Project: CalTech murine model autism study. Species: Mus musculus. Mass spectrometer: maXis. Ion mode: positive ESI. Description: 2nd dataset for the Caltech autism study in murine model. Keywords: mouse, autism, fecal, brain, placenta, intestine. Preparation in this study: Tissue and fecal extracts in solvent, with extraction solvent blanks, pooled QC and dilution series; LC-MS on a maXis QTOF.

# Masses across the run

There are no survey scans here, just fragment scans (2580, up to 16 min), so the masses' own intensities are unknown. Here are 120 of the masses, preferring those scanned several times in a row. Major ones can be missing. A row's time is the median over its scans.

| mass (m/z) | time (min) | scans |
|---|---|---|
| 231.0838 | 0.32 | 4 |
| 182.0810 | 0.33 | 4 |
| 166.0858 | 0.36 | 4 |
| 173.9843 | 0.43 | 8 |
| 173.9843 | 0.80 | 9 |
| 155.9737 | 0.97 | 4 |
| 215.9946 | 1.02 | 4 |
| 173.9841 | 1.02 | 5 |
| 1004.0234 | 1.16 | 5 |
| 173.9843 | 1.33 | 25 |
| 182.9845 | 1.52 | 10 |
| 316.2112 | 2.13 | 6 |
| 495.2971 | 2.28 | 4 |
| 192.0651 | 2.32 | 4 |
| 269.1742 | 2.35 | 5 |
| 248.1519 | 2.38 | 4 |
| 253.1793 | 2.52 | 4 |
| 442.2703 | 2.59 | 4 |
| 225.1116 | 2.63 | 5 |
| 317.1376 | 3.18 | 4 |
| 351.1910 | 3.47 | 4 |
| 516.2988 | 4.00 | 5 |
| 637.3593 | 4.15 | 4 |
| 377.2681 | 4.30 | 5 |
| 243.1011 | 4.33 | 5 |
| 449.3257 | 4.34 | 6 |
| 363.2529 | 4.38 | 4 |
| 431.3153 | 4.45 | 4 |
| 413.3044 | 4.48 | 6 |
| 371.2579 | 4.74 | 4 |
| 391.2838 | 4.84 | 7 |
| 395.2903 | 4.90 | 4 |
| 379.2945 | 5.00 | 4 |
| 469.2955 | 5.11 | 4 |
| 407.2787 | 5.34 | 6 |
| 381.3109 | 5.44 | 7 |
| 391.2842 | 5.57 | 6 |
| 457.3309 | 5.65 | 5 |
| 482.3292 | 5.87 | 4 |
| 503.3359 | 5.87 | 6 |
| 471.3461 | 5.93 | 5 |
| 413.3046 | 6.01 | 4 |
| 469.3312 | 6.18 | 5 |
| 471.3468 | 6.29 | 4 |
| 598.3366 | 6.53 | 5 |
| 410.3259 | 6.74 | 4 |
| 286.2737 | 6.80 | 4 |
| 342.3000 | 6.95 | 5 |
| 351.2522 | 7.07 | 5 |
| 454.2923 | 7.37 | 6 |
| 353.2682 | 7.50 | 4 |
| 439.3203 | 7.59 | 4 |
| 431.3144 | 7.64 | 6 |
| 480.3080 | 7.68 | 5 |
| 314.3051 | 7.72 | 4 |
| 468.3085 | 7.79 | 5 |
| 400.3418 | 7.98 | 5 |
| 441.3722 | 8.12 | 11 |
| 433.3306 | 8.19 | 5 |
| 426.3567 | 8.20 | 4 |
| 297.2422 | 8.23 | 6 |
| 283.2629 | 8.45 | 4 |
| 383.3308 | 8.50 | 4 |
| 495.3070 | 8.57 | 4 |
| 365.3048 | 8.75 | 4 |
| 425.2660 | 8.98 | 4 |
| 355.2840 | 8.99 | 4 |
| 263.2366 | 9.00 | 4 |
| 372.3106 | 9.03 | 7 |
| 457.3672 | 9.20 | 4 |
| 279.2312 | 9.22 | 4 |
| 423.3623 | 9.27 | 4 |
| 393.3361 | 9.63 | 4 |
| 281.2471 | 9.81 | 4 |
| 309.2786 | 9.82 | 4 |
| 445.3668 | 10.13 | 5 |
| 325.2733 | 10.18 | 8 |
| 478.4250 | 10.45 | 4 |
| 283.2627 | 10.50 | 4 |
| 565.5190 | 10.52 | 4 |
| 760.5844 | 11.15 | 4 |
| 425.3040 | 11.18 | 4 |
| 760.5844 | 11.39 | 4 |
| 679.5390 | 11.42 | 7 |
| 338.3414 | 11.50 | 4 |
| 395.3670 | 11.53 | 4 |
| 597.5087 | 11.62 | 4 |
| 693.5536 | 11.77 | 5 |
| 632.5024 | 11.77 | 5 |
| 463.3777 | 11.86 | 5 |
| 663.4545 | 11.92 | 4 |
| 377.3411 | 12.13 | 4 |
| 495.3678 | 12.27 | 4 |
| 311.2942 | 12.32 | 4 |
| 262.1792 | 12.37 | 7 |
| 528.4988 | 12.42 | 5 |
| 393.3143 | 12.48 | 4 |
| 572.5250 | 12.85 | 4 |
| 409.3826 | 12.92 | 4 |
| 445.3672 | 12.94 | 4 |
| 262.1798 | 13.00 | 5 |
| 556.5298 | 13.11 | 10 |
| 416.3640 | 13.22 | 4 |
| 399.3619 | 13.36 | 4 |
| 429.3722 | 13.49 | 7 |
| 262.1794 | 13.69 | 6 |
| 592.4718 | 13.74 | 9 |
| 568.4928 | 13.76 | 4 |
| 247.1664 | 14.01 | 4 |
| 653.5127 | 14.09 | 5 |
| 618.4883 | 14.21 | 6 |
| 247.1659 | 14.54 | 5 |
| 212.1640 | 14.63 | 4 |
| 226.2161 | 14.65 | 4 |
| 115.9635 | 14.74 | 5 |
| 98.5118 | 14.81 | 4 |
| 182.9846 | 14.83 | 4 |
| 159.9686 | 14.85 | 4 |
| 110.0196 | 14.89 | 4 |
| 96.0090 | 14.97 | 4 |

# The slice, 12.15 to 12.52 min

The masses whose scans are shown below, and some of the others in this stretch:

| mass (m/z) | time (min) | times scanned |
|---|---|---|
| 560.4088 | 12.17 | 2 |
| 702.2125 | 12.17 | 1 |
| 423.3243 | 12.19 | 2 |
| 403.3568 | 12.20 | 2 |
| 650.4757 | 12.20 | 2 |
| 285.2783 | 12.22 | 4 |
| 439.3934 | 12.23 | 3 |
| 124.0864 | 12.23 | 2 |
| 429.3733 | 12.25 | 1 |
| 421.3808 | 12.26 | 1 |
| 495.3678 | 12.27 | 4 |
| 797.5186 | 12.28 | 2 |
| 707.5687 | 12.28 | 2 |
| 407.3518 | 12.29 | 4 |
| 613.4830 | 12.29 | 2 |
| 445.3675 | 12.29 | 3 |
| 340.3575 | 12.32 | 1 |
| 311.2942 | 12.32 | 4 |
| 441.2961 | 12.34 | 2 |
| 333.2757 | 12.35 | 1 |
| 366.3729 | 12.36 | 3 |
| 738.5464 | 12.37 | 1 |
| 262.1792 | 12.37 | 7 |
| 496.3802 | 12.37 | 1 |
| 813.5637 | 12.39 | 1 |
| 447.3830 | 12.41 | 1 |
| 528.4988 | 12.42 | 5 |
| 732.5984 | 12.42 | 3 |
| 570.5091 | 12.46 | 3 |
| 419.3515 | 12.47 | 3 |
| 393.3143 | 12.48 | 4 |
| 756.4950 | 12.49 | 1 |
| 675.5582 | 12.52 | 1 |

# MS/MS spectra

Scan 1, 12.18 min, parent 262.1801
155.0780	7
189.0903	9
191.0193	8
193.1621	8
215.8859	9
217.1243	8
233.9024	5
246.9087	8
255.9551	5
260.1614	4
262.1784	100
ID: Ion formula probably C16H24NO2+.

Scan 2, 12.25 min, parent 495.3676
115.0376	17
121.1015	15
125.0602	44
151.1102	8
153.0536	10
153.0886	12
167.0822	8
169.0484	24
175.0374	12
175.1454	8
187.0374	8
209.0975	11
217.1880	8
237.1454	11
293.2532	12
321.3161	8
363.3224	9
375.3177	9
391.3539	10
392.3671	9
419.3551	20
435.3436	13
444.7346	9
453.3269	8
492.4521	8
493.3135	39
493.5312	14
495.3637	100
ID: Ion formula probably C29H51O6+.

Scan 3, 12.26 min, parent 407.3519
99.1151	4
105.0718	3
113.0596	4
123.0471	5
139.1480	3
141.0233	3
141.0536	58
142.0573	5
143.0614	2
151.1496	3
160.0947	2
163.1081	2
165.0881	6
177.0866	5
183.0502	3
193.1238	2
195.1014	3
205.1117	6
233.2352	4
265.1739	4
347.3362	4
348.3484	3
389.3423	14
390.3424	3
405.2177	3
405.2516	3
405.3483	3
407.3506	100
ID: Ion formula probably C26H47O3+.
Fragment ions:
- 113.0596: C6H9O2+
- 139.1480: C10H19+
- 141.0536: C7H9O3+
- 195.1014: C11H15O3+

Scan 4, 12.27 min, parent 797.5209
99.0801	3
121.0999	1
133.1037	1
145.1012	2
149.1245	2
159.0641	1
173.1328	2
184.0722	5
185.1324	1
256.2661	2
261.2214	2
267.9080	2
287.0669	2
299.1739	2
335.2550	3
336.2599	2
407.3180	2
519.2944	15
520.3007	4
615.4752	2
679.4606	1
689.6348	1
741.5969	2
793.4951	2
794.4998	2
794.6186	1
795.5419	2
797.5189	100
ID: Low-mass fragments fit 145.1012 C11H13+, 99.0801 C6H11O+. No confident formula. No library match.

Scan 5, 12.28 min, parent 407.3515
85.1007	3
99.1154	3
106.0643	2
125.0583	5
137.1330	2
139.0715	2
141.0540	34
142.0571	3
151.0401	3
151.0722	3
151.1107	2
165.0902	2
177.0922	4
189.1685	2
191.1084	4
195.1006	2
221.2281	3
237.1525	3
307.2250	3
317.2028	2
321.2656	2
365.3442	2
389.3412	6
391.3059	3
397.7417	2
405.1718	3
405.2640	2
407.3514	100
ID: Composition C26H47O3+; not identified further.
Fragment ions:
- 85.1007: C6H13+
- 137.1330: C10H17+
- 141.0540: C7H9O3+
- 151.1107: C10H15O+
- 165.0902: C10H13O2+
- 195.1006: C11H15O3+
- 307.2250: C19H31O3+
- 389.3412: C26H45O2+
- 407.3514: C26H47O3+ (precursor)

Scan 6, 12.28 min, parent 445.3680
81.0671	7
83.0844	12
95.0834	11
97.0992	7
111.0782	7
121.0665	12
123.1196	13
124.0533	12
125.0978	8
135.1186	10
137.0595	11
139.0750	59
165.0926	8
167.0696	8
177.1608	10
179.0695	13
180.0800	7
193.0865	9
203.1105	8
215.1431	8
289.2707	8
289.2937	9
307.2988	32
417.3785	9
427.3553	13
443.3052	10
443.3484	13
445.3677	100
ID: Ion formula probably C29H49O3+.

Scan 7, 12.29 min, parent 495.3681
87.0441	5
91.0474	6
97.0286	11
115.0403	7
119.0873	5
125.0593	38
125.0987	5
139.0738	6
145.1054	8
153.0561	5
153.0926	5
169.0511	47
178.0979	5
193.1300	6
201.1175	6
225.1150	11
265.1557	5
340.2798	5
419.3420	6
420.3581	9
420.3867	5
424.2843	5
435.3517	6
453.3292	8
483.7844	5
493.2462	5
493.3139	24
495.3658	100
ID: Ion formula probably C29H51O6+. This scan alone may not settle the call.

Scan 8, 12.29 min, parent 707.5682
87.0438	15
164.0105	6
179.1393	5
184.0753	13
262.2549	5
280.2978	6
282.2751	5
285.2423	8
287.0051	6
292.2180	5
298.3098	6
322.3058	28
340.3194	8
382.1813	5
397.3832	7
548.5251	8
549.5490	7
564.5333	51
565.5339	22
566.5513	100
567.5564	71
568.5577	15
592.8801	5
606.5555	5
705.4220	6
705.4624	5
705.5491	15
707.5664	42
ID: Composition C38H80N2O7P+; not identified further.
Fragment ions:
- 87.0438: C4H7O2+
- 164.0105: C4H7NO4P+
- 179.1393: C7H19N2O3+
- 184.0753: C12H10NO+
- 285.2423: C17H33O3+
- 298.3098: C19H40NO+
- 340.3194: C21H42NO2+
- 564.5333: C36H70NO3+
- 606.5555: C35H77NO4P+
- 707.5664: C38H80N2O7P+ (precursor)

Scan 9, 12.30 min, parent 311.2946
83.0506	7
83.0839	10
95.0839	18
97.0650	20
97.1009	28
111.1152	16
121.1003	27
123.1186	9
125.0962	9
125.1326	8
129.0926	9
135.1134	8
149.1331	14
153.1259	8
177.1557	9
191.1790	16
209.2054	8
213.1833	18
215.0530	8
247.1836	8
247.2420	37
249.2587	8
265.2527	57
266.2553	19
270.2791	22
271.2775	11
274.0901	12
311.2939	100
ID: Likely formula C20H38O2 ([M+H]+, ion C20H39O2+).

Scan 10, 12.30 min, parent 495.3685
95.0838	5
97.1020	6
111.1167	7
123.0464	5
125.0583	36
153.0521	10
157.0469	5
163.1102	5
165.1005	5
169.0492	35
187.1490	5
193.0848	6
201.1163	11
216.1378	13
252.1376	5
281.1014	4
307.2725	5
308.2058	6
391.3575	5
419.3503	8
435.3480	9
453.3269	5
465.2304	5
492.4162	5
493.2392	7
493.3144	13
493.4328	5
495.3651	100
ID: Ion formula probably C29H51O6+. This scan alone may not settle the call.

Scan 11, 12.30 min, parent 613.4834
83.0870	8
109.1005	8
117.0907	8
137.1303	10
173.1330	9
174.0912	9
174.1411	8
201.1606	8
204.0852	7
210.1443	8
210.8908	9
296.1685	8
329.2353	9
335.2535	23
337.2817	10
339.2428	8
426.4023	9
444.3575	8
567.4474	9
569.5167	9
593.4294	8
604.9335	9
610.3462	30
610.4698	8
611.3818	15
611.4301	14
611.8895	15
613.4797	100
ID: Ion formula probably C39H65O5+. This scan alone may not settle the call.

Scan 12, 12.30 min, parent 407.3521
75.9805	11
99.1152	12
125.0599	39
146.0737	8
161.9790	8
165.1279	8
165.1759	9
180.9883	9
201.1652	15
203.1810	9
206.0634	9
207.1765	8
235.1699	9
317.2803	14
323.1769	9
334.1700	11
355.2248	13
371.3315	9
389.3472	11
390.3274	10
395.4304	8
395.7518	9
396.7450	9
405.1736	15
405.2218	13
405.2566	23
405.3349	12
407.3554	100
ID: Neutral losses: 2 H2O to 371.3315. Low-mass fragments fit 125.0599 C7H9O2+. No confident formula. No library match.

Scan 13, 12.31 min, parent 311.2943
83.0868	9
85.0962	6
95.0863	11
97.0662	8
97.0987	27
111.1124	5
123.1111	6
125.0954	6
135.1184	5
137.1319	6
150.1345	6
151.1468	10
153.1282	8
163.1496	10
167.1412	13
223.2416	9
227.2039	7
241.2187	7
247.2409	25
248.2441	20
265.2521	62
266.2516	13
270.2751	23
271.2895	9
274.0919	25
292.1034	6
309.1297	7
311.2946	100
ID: Likely formula C20H38O2 ([M+H]+, ion C20H39O2+).

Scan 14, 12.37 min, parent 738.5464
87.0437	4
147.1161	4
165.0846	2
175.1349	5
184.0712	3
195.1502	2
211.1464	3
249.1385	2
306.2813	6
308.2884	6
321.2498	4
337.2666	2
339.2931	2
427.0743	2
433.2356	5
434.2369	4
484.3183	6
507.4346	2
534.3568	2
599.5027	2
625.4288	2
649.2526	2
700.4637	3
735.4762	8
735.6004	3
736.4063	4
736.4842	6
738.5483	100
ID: Low-mass fragments fit 147.1161 C11H15+, 87.0437 C4H7O2+. No confident formula. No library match.

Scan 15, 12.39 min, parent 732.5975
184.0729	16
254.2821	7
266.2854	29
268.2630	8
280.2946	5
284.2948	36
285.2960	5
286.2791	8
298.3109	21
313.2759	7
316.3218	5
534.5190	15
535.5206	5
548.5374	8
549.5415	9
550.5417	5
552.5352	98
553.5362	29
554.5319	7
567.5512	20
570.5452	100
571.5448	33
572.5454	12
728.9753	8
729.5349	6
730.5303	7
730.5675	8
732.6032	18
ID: Likely formula C41H81NO9 ([M+H]+, ion C41H82NO9+).
Fragment ions:
- 268.2630: C17H34NO+
- 284.2948: C18H38NO+
- 548.5374: C36H70NO2+
- 552.5352: C35H70NO3+
- 570.5452: C35H72NO4+
- 571.5448: C39H71O2+
- 732.6032: C41H82NO9+ (precursor)

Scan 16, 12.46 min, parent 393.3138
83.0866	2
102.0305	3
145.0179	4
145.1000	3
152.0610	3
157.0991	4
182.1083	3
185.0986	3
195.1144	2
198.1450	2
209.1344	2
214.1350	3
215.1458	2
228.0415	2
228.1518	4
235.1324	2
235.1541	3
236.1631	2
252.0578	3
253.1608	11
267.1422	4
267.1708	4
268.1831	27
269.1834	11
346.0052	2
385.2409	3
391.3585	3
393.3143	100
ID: Ion formula probably C28H41O+. This scan alone may not settle the call.

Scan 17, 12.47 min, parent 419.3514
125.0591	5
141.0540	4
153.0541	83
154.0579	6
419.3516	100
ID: Likely formula C27H46O3 ([M+H]+, ion C27H47O3+).
Fragment ions:
- 125.0591: C7H9O2+
- 141.0540: C7H9O3+
- 153.0541: C8H9O3+
- 419.3516: C27H47O3+ (precursor)
Ranked candidates for C27H46O3 [M+H]+:
- CCCCCCCCCCCCCCCCCCCCC1=CC(=O)C=C(OC)C1=O (in silico): 0.08
- COc1c(O)cc(O)cc1CCC(C)CCCC(C)CCCC(C)CCC=C(C)C: 0.04
- not listed: 0.88

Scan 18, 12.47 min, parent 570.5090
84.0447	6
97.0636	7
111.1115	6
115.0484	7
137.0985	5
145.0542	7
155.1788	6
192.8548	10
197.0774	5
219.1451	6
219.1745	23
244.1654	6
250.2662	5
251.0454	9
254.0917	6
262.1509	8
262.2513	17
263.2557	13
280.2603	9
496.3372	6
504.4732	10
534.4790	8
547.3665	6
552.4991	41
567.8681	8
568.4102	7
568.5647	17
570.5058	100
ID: Ion formula probably C34H68NO5+.

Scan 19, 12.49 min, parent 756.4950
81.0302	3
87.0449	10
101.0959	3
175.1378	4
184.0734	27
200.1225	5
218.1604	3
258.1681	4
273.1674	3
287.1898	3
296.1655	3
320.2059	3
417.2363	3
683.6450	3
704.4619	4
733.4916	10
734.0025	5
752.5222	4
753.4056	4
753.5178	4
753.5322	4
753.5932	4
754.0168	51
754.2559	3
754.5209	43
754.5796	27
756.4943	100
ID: Ion formula probably C44H71NO7P+.

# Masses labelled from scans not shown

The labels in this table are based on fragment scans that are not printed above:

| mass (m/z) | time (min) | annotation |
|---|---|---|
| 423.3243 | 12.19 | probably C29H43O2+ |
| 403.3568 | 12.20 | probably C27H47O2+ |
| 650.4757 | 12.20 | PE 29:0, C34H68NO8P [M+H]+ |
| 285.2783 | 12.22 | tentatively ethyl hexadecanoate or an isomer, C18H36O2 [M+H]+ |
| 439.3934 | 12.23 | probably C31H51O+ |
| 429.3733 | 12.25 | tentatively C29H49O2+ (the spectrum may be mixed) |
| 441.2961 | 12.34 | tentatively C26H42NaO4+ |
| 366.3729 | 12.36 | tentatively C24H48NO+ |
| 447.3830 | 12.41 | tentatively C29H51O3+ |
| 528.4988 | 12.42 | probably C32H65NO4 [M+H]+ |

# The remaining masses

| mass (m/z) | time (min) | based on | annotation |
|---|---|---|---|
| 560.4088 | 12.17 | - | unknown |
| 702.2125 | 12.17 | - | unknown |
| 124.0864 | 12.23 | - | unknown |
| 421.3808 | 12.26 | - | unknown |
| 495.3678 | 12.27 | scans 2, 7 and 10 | tentatively C29H51O6+ |
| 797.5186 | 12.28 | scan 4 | unknown |
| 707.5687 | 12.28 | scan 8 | C38H80N2O7P+ |
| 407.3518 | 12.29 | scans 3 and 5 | tentatively C26H47O3+ |
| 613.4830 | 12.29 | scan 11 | tentatively C39H65O5+ |
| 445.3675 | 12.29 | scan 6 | tentatively C29H49O3+ |
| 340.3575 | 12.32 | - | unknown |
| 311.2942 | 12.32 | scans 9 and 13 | probably C20H38O2 [M+H]+ |
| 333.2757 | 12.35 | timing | probably [M+Na]+ of the molecule that gives 311.2942 (C20H38O2) |
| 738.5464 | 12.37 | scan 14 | unknown |
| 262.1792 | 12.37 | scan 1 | tentatively C16H24NO2+ |
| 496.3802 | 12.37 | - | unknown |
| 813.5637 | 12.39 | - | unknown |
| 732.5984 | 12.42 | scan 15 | probably C41H81NO9 [M+H]+ |
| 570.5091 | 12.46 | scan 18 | tentatively C34H68NO5+ |
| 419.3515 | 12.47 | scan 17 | probably C27H46O3 [M+H]+ |
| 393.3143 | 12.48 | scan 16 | tentatively C28H41O+ |
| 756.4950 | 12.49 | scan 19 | tentatively C44H71NO7P+ |
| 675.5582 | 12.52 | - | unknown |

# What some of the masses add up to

- At 12.32 min, 2 masses probably come from one molecule, C20H38O2: 311.2942 [M+H]+ and 333.2757 [M+Na]+.